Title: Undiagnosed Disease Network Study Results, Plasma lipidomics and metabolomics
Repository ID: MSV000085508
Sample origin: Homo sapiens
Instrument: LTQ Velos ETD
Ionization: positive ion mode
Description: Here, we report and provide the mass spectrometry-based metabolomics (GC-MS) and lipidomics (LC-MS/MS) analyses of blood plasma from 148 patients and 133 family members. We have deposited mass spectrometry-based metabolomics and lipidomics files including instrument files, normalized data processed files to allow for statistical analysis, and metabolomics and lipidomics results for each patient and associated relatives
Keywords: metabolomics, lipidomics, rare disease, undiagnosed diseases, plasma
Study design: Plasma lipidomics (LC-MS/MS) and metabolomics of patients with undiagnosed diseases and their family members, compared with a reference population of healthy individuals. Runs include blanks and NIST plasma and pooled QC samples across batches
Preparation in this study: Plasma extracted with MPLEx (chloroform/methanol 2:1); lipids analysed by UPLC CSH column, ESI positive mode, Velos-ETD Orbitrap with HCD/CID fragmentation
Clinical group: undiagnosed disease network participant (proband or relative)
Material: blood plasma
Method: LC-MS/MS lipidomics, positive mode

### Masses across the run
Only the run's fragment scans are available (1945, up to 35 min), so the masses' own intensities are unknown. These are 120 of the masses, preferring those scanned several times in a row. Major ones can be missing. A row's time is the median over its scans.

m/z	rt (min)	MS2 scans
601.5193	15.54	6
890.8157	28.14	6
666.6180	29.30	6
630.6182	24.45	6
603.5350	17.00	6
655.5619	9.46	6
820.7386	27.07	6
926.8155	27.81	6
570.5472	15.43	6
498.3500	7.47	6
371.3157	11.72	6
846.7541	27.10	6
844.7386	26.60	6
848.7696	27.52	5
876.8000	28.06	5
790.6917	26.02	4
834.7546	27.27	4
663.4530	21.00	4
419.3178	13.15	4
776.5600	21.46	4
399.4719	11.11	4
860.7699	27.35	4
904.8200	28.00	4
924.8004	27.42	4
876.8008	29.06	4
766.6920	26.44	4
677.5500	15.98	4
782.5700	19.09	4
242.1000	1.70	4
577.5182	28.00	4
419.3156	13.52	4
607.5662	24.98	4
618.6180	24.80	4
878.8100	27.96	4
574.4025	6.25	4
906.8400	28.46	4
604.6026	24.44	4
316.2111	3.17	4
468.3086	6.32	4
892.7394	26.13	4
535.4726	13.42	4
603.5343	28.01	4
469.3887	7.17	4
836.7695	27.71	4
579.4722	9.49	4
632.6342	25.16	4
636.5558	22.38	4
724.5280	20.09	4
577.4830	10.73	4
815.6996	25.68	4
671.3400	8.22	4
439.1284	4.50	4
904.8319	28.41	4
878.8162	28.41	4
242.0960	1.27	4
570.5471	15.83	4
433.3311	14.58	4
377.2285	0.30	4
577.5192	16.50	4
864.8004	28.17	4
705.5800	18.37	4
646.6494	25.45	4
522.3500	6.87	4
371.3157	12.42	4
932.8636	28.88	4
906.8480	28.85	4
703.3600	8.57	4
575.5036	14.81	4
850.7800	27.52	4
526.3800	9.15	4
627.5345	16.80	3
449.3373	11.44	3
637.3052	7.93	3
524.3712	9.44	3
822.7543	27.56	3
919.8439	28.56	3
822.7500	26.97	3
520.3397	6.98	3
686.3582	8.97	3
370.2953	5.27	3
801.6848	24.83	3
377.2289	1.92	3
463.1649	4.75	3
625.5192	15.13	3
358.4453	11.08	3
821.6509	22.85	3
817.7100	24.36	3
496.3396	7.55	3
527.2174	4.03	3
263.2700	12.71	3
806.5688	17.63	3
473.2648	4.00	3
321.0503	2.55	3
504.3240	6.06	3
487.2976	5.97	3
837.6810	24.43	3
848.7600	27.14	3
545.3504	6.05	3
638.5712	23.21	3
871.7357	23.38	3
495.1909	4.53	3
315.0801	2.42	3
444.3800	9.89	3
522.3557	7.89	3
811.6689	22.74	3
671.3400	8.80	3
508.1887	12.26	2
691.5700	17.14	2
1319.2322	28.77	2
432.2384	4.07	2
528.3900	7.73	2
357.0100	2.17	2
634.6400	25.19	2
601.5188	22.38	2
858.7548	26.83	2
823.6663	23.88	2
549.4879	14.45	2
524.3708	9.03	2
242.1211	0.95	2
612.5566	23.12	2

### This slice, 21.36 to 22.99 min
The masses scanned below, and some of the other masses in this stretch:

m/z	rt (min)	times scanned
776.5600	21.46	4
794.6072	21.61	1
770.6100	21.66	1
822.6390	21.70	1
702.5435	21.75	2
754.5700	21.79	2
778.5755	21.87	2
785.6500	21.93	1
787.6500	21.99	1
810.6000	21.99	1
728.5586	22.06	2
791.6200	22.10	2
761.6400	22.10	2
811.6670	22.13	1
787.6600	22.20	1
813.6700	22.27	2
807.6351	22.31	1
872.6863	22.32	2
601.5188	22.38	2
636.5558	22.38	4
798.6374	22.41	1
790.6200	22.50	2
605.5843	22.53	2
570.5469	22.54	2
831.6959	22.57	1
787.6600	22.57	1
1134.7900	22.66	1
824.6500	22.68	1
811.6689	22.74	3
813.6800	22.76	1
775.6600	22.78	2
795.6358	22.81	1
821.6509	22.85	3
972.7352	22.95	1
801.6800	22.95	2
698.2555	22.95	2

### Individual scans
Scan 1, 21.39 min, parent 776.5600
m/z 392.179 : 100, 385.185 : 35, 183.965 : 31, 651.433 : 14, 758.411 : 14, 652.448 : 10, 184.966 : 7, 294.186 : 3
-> Composition C45H79NO7P+; not identified further. Confidence 0.97. Class: Glycerophospholipids. This scan alone may not settle the call.
Assigned peaks: 183.965: C2H3NO7P+; 652.448: C37H65O7P+•

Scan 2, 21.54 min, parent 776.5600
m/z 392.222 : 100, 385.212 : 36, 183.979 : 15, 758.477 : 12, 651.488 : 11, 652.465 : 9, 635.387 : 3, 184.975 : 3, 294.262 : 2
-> Composition C45H79NO7P+; not identified further. This scan alone may not settle the call. Confidence 0.97.
Assigned peaks: 392.222: C25H30NO3+; 651.488: C42H68O3P+

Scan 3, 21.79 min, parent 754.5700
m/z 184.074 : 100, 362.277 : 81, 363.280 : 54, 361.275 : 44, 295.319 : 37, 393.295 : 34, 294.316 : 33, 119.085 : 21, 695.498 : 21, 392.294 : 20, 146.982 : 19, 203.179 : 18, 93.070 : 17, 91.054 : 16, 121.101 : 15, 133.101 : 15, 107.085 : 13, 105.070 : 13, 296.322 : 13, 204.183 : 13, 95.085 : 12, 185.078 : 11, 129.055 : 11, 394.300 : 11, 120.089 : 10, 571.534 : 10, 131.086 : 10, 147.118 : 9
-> Losses from the precursor: C3H9N to 695.498. Low-mass fragments fit 147.118 C11H15+, 133.101 C10H13+, 129.055 C6H9O3+, 121.101 C9H13+, 119.085 C9H11+, 107.085 C8H11+, 105.070 C8H9+, 95.085 C7H11+, 93.070 C7H9+, 91.054 C7H7+.

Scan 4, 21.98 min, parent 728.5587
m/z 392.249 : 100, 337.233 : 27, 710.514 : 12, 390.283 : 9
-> Ion formula probably C41H79NO7P+. Confidence 0.81. Class: Glycerophospholipids. This scan alone may not settle the call.

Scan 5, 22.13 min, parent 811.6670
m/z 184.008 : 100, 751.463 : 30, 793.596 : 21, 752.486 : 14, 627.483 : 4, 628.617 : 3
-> Probably SM 42:3;O2, C47H91N2O6P, as [M+H]+. This scan alone may not settle the call. Confidence 0.75.

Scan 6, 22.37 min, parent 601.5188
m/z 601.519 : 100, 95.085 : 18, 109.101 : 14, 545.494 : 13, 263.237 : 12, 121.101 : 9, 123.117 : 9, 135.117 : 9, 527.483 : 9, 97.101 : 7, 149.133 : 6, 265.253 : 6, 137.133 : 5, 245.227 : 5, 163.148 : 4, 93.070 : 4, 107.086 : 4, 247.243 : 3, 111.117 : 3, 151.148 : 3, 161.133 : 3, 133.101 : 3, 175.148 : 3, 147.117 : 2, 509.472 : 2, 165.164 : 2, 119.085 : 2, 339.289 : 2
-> Ion formula probably C39H69O4+. Confidence 0.85.
Assigned peaks: 93.070: C7H9+; 95.085: C7H11+; 97.101: C7H13+; 107.086: C8H11+; 109.101: C8H13+; 111.117: C8H15+; 119.085: C9H11+; 121.101: C9H13+; 123.117: C9H15+; 133.101: C10H13+; 135.117: C10H15+; 137.133: C10H17+; 147.117: C11H15+; 149.133: C11H17+; 151.148: C11H19+; 161.133: C12H17+; 163.148: C12H19+; 165.164: C12H21+; 175.148: C13H19+; 245.227: C18H29+; 247.243: C18H31+; 263.237: C18H31O+; 265.253: C18H33O+; 339.289: C21H39O3+; 509.472: C36H61O+ loss of C3H8O3; 527.483: C36H63O2+ loss of C3H6O2; 545.494: C36H65O3+ loss of C3H4O; 601.519: precursor

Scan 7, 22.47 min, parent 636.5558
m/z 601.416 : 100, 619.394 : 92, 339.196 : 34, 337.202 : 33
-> Composition C39H74NO5+; not identified further. This scan alone may not settle the call. Much of the strong signal is not assigned to this ion.

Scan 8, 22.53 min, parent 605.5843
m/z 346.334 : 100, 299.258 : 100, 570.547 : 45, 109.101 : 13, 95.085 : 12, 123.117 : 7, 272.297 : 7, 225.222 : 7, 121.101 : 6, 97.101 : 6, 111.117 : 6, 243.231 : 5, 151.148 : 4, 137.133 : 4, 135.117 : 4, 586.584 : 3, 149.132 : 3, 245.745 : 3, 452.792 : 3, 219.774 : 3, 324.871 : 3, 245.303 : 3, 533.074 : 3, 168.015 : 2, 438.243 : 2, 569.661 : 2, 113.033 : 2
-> Losses from the precursor: H2O + NH3 to 570.547. Low-mass fragments fit 123.117 C9H15+, 121.101 C9H13+, 111.117 C8H15+, 109.101 C8H13+, 97.101 C7H13+, 95.085 C7H11+.

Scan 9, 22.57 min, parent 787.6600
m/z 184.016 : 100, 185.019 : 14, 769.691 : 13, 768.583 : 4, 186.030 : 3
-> A weak lead: SM 40:2;O2, C45H89N2O6P, [M+H]+. The selected precursor is its M+2 isotope peak. Confidence 0.51.

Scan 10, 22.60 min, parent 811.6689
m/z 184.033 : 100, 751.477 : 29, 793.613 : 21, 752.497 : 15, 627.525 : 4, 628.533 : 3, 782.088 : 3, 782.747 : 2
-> Ion formula probably C47H92N2O6P+. This scan alone may not settle the call.

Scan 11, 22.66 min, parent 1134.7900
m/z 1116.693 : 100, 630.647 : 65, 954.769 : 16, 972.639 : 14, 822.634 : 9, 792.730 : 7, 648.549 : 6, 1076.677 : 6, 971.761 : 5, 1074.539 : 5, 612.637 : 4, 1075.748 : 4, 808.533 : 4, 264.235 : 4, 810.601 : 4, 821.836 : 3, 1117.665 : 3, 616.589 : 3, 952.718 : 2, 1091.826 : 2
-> Ion formula probably C60H112NO18+. This scan alone may not settle the call.

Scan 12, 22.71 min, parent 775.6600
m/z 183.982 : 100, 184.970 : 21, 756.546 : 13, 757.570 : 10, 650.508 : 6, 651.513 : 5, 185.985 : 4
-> Ion formula probably C44H90N2O6P+. The selected precursor is its M+2 isotope peak.

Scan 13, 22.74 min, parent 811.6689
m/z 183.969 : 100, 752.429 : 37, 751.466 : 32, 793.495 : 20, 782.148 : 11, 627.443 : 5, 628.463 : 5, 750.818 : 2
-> Ion formula probably C47H92N2O6P+. This scan alone may not settle the call. Much of the strong signal is not assigned to this ion.

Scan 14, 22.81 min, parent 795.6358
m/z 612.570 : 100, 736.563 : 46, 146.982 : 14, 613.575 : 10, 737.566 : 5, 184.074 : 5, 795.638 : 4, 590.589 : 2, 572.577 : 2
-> C44H89N2NaO6P+; most likely C44H89N2O6P as [M+Na]+. No structure assigned. Confidence 0.78. Class: Sphingolipids.
Assigned peaks: 146.982: C2H5NaO4P+; 736.563: C41H80NNaO6P+ loss of C3H9N; 795.638: precursor

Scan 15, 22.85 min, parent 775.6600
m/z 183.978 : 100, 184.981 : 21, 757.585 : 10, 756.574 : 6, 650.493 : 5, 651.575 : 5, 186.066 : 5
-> Ion formula probably C44H90N2O6P+. The selected precursor is its M+2 isotope peak.

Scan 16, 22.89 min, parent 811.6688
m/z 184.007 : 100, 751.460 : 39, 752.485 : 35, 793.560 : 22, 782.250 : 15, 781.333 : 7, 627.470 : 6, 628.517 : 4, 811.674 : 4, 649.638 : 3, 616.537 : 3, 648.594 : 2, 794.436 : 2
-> Ion formula probably C47H92N2O6P+. This scan alone may not settle the call. Much of the strong signal is not assigned to this ion.

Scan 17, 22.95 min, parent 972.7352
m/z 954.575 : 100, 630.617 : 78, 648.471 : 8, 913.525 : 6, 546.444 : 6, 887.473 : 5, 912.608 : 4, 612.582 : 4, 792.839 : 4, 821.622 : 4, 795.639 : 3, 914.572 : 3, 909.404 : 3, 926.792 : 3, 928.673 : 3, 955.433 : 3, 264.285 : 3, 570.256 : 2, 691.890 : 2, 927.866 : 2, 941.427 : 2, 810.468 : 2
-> Ion formula probably C54H102NO13+.

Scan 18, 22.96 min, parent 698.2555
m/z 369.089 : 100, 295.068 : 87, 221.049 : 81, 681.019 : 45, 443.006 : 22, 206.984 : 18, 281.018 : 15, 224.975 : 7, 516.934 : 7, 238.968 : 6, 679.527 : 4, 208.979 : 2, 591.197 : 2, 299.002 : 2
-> Reads as siloxane background ion. This scan alone may not settle the call. Confidence 0.93.

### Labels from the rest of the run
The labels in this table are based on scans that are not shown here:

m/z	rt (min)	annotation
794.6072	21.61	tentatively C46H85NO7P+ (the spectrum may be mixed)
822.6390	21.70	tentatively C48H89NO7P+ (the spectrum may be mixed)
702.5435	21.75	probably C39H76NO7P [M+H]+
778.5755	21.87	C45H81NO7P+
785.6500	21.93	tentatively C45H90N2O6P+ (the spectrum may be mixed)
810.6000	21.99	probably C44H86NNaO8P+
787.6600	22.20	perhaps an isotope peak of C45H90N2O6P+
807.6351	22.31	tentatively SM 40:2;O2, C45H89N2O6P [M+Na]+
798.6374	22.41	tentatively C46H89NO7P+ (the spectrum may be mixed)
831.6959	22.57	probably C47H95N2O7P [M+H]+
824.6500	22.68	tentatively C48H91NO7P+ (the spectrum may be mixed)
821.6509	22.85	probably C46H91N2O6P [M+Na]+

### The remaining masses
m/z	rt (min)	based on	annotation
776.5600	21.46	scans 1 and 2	probably C45H79NO7P+
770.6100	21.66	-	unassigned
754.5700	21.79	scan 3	unassigned
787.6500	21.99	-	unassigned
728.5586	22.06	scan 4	tentatively C41H79NO7P+
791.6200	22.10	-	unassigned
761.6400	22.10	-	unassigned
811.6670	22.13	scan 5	likely SM 42:3;O2, C47H91N2O6P [M+H]+
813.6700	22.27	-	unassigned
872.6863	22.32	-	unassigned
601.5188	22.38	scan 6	tentatively C39H69O4+
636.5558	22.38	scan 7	probably C39H74NO5+ (the spectrum may be mixed)
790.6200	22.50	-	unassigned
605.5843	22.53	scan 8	unassigned
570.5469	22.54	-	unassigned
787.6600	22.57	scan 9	perhaps an isotope peak of C45H90N2O6P+
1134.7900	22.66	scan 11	tentatively C60H112NO18+
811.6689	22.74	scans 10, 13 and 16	tentatively C47H92N2O6P+
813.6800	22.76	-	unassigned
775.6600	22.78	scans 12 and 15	perhaps an isotope peak of C44H90N2O6P+
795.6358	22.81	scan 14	probably C44H89N2O6P [M+Na]+
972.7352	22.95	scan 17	tentatively C54H102NO13+
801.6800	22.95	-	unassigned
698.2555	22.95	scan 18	probably a siloxane background ion